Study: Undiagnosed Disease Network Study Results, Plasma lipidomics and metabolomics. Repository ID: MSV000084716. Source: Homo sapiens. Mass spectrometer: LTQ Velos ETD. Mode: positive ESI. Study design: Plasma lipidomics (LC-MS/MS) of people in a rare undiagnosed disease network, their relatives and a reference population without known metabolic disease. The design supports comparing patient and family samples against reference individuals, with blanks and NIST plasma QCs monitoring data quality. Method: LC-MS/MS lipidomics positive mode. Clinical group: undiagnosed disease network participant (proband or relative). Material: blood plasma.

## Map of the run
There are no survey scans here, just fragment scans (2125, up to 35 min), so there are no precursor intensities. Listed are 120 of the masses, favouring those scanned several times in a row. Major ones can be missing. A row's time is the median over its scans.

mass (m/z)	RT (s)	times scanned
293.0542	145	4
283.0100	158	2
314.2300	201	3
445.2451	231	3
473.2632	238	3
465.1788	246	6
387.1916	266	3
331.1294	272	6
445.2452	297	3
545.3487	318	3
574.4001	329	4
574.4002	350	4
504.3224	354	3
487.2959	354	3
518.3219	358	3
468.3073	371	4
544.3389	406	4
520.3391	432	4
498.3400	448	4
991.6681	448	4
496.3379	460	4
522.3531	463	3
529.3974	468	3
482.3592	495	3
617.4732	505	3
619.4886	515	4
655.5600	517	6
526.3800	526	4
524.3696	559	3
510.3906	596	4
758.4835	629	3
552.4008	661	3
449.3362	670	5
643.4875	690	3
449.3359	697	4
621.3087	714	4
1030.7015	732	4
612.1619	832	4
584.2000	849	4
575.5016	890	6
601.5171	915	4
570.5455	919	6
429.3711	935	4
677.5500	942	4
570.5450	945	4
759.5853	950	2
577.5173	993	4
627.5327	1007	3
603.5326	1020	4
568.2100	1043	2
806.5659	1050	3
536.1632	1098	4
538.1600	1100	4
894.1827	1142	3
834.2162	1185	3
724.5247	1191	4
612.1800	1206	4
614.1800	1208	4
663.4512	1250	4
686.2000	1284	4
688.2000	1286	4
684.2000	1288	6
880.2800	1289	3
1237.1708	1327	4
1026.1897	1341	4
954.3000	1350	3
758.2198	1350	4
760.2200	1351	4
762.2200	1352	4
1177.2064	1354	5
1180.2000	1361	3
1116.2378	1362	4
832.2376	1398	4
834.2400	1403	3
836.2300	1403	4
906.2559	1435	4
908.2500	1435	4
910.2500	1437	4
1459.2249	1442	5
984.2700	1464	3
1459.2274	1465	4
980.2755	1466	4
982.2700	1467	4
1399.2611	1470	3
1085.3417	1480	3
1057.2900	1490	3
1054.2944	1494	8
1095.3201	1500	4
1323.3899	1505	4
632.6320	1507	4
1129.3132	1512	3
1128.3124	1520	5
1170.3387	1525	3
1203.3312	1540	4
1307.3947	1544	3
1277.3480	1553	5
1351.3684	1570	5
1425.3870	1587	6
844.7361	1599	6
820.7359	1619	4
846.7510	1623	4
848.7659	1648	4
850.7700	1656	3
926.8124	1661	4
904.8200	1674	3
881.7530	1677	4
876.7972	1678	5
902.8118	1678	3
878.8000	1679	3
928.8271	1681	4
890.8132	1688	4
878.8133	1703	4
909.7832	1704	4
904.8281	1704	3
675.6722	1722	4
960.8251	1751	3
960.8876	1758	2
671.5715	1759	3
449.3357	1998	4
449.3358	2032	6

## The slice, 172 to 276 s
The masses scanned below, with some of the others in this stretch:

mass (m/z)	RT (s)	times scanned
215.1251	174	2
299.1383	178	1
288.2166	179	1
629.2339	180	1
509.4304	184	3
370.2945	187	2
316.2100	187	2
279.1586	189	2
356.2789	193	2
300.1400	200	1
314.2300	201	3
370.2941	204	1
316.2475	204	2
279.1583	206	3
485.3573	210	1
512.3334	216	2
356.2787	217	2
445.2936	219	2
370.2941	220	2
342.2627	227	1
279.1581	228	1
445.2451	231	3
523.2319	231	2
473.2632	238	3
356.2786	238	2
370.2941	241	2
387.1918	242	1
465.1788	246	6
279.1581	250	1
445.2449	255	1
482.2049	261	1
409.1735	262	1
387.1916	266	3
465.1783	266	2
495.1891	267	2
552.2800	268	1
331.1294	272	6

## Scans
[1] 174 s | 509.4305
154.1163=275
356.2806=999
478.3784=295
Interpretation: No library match. Tentative formulas, best first: C30H57N2O4+ 0.13.

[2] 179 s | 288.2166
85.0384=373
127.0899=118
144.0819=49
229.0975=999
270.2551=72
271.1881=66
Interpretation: Ion formula probably C15H30NO4+. A better scan would help confirm this. Some main peaks are unassigned, so the spectrum may be mixed.

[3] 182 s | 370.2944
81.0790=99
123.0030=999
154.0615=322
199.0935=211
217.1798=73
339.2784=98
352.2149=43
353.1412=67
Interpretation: Ion formula probably C21H40NO4+. This spectrum alone may not be enough to confirm it. Some main peaks are unassigned, so the spectrum may be mixed.

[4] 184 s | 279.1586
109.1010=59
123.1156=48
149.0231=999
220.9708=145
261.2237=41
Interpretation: Fragments: 149.0231 C8H5O3+, 109.1010 C8H13+. C16H23O4+; most likely C16H22O4 as [M+H]+. No structure assigned. Likely class: Benzene and substituted derivatives.

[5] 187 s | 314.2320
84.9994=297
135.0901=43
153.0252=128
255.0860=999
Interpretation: Ion formula probably C17H32NO4+. A better scan would help confirm this. Some main peaks are unassigned, so the spectrum may be mixed.

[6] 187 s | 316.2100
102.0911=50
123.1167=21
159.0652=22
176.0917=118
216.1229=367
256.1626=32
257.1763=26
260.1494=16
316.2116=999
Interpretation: Fragments: 216.1229 C10H18NO4+, 176.0917 C7H14NO4+, 159.0652 C7H11O4+, 102.0911 C5H12NO+. C16H30NO5+; most likely C16H29NO5 as [M+H]+. No structure assigned.
Ranked candidates for C16H29NO5 [M+H]+:
- COC(=O)CCC(=O)OCCN1C(C)(C)CC(O)CC1(C)C, p=0.37
- C=C(CC(=O)OC)OOCCN1C(C)(C)CC(O)CC1(C)C, p=0.17
- none of these, p=0.46

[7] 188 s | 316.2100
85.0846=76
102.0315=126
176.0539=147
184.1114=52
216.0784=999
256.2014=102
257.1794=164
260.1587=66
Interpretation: Ion formula probably C16H30NO5+. A better scan would help confirm this. Some main peaks are unassigned, so the spectrum may be mixed.

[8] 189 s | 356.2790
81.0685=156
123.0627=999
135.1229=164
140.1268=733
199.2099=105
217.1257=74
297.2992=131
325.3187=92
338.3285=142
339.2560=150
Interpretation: Ion formula probably C20H38NO4+. A better scan would help confirm this. Some main peaks are unassigned, so the spectrum may be mixed.

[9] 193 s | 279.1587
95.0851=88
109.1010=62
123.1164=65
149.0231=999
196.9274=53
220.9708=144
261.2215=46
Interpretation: Fragments: 149.0231 C8H5O3+, 123.1164 C9H15+, 95.0851 C7H11+. C16H23O4+; most likely C16H22O4 as [M+H]+. No structure assigned. Likely class: Benzene and substituted derivatives.

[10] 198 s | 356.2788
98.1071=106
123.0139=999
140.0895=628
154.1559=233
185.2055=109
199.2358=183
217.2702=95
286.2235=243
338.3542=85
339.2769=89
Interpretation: Ion formula probably C20H38NO4+. A better scan would help confirm this. Some main peaks are unassigned, so the spectrum may be mixed.

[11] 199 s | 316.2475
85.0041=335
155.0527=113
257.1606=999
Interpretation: Ion formula probably C17H34NO4+. A better scan would help confirm this.

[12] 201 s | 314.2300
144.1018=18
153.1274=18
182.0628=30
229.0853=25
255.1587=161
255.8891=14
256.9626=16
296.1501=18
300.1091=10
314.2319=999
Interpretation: Fragments: 255.1587 C14H23O4+, 153.1274 C10H17O+, 144.1018 C7H14NO2+. Ion formula probably C17H32NO4+.

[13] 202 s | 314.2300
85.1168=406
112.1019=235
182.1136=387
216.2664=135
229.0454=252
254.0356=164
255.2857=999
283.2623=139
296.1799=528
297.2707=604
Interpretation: Ion formula probably C17H32NO4+. A better scan would help confirm this. Some main peaks are unassigned, so the spectrum may be mixed.

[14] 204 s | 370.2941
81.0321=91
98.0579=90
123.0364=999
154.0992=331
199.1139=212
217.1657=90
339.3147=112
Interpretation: Ion formula probably C21H40NO4+. A better scan would help confirm this. Some main peaks are unassigned, so the spectrum may be mixed.

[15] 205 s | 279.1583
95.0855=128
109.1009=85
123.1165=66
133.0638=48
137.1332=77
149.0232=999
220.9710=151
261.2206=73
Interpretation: Fragments: 149.0232 C8H5O3+, 137.1332 C10H17+, 109.1009 C8H13+, 95.0855 C7H11+. C16H23O4+; most likely C16H22O4 as [M+H]+. No structure assigned. Likely class: Benzene and substituted derivatives.

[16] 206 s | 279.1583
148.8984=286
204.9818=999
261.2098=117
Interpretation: The ion is C16H23O4+. A better scan would help confirm this. Some main peaks are unassigned, so the spectrum may be mixed.

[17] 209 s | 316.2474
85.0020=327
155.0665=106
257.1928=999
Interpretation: The ion is C17H34NO4+. A better scan would help confirm this. Some main peaks are unassigned, so the spectrum may be mixed.

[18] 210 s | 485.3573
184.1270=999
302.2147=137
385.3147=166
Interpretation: The ion is C26H49N2O6+. A better scan would help confirm this. Some main peaks are unassigned, so the spectrum may be mixed.

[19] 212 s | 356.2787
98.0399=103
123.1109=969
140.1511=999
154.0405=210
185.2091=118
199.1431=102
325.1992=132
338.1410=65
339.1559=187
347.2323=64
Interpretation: Ion formula probably C20H38NO4+. A better scan would help confirm this. Some main peaks are unassigned, so the spectrum may be mixed.

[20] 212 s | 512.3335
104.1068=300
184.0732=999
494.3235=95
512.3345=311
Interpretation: Fragment formulas: 494.3235 C24H49NO7P+, 184.0732 C5H15NO4P+, 104.1068 C5H14NO+. A weak lead: LPC 16:0;O, C24H50NO8P, [M+H]+.

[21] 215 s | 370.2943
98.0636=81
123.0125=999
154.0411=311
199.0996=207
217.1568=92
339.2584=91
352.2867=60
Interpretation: Ion formula probably C21H40NO4+. A better scan would help confirm this.

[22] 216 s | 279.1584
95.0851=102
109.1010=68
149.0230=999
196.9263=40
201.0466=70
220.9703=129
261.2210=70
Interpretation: Assigned product ions: 149.0230 C8H5O3+, 95.0851 C7H11+. C16H23O4+; most likely C16H22O4 as [M+H]+. No structure assigned. Likely class: Benzene and substituted derivatives.

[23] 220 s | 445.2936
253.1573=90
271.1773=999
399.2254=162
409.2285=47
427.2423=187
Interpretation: The ion is C27H41O5+. A better scan would help confirm this. Some main peaks are unassigned, so the spectrum may be mixed.

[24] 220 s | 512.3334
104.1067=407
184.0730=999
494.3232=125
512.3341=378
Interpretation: Assigned product ions: 494.3232 C24H49NO7P+, 184.0730 C5H15NO4P+, 104.1067 C5H14NO+. A weak lead: LPC 16:0;O, C24H50NO8P, [M+H]+.

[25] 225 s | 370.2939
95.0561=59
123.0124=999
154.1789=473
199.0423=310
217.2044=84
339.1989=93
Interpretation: Ion formula probably C21H40NO4+. A better scan would help confirm this. Some main peaks are unassigned, so the spectrum may be mixed.

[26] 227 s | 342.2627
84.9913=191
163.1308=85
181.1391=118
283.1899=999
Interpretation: Assigned product ions: 283.1899 C16H27O4+, 84.9913 C3HO3+. Ion formula probably C19H36NO4+.

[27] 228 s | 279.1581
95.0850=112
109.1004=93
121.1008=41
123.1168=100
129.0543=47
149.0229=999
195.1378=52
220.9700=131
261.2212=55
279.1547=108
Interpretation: Assigned ions: 149.0229 C8H5O3+, 123.1168 C9H15+, 95.0850 C7H11+. C16H23O4+; most likely C16H22O4 as [M+H]+. No structure assigned. Likely class: Benzene and substituted derivatives.
Ranked candidates for C16H22O4 [M+H]+:
- Dibutyl phthalate, CCCCOC(=O)c1ccccc1C(=O)OCCCC, p=0.09
- Diisobutyl phthalate, CC(C)COC(=O)c1ccccc1C(=O)OCC(C)C, p=0.04
- Octyl hydrogen phthalate, CCCCCCCCOC(=O)c1ccccc1C(=O)O, p=0.04
- none of these, p=0.83

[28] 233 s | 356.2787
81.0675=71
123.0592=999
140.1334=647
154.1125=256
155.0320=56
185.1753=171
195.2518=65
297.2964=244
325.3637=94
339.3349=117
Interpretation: Ion formula probably C20H38NO4+. A better scan would help confirm this. Some main peaks are unassigned, so the spectrum may be mixed.

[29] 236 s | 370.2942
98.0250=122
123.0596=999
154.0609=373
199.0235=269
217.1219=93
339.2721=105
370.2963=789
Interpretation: Ion formula probably C21H40NO4+. A better scan would help confirm this. Some main peaks are unassigned, so the spectrum may be mixed.

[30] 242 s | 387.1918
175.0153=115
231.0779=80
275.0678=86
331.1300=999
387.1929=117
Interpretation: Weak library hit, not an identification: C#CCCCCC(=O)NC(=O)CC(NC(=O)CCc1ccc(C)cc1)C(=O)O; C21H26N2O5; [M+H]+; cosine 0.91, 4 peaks. Tentative formulas, best first: C19H32O6P+ 0.55; C24H28NaO3+ 0.09. The first would be C19H31O6P as [M+H]+. If C19H32O6P+: peaks explained: 331.1300 C15H24O6P+, 275.0678 C11H16O6P+, 175.0153 C6H8O4P+. Neutral losses: C4H8 to 331.1300.

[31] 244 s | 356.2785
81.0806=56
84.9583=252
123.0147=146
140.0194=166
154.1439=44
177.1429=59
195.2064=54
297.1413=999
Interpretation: The ion is C20H38NO4+. A better scan would help confirm this. Some main peaks are unassigned, so the spectrum may be mixed.

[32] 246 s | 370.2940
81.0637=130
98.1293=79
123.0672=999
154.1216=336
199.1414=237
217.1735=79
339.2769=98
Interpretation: Ion formula probably C21H40NO4+.

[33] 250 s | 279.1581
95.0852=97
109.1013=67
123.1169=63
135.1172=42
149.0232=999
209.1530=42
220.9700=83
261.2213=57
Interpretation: Peaks explained: 149.0232 C8H5O3+, 109.1013 C8H13+, 95.0852 C7H11+. C16H23O4+; most likely C16H22O4 as [M+H]+. No structure assigned. Likely class: Benzene and substituted derivatives.

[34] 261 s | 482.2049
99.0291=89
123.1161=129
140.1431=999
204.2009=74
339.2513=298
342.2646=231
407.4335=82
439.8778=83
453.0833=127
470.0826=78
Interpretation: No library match. No formula scored well. Fragments with one fitting formula: 140.1431 C9H18N+, 123.1161 C9H15+.

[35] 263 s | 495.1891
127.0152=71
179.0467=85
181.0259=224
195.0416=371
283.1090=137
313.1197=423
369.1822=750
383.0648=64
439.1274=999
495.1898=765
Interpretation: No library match. Tentative formulas, best first: C21H37O9P2+ 0.57. The first would be C21H36O9P2 as [M+H]+. If C21H37O9P2+: assigned ions: 439.1274 C17H29O9P2+, 369.1822 C19H30O5P+, 313.1197 C15H22O5P+, 283.1090 C14H20O4P+, 195.0416 C6H12O5P+, 181.0259 C5H10O5P+. Neutral losses: C4H8 to 439.1274.

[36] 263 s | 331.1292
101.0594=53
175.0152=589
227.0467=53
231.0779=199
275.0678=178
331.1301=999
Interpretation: Fragment formulas: 275.0678 C11H16O6P+, 231.0779 C10H16O4P+, 227.0467 C10H12O4P+, 175.0152 C6H8O4P+. Ion formula probably C15H24O6P+.
Ranked candidates for C15H23O6P [M+H]+:
- CCCCOP(=O)(OCC1(CO)COC1)Oc1ccccc1 (in silico), p=0.15
- none of these, p=0.85

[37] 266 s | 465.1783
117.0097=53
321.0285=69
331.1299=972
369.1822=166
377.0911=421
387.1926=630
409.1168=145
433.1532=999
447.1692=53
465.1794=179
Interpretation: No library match. Tentative formulas, best first: C20H35O8P2+ 0.63. The first would be C20H34O8P2 as [M+H]+. If C20H35O8P2+: peaks explained: 433.1532 C19H31O7P2+, 409.1168 C16H27O8P2+, 377.0911 C15H23O7P2+, 369.1822 C19H30O5P+. Neutral losses: CH4O to 433.1532, C4H8 to 409.1168.

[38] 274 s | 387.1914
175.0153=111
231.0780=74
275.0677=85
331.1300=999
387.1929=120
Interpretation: Ion formula probably C22H23N6O+. May be an in-source fragment.

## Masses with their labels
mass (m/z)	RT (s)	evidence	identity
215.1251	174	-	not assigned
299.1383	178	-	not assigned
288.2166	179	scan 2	tentatively C15H30NO4+ (the spectrum may be mixed)
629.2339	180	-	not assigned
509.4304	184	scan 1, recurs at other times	not assigned (perhaps background, or a peak's tail)
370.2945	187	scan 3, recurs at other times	tentatively C21H40NO4+ (the spectrum may be mixed) (perhaps background, or a peak's tail)
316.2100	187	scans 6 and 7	probably C16H29NO5 [M+H]+
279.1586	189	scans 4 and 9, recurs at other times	probably C16H22O4 [M+H]+ (perhaps background, or a peak's tail)
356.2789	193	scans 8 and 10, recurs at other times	tentatively C20H38NO4+ (the spectrum may be mixed) (perhaps background, or a peak's tail)
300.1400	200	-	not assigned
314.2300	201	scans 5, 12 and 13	tentatively C17H32NO4+ (the spectrum may be mixed)
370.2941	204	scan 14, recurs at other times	tentatively C21H40NO4+ (the spectrum may be mixed) (perhaps background, or a peak's tail)
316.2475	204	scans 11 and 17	tentatively C17H34NO4+
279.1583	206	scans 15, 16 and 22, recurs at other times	probably C16H22O4 [M+H]+ (perhaps background, or a peak's tail)
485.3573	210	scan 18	probably C26H49N2O6+ (the spectrum may be mixed)
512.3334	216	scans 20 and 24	tentatively LPC 16:0;O, C24H50NO8P [M+H]+
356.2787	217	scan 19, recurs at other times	tentatively C20H38NO4+ (the spectrum may be mixed) (perhaps background, or a peak's tail)
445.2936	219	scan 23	probably C27H41O5+ (the spectrum may be mixed)
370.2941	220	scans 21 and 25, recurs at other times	tentatively C21H40NO4+ (perhaps background, or a peak's tail)
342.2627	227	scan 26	tentatively C19H36NO4+
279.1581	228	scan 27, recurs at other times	probably C16H22O4 [M+H]+ (perhaps background, or a peak's tail)
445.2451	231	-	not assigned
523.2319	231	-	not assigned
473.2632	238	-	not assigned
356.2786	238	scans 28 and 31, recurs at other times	tentatively C20H38NO4+ (the spectrum may be mixed) (perhaps background, or a peak's tail)
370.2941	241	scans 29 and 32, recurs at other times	tentatively C21H40NO4+ (the spectrum may be mixed) (perhaps background, or a peak's tail)
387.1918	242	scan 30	not assigned
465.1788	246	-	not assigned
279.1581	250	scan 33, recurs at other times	probably C16H22O4 [M+H]+ (perhaps background, or a peak's tail)
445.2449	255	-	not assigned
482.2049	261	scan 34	not assigned
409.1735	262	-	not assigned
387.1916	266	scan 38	tentatively C22H23N6O+
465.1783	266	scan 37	not assigned
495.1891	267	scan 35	not assigned
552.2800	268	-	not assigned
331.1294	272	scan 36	tentatively C15H24O6P+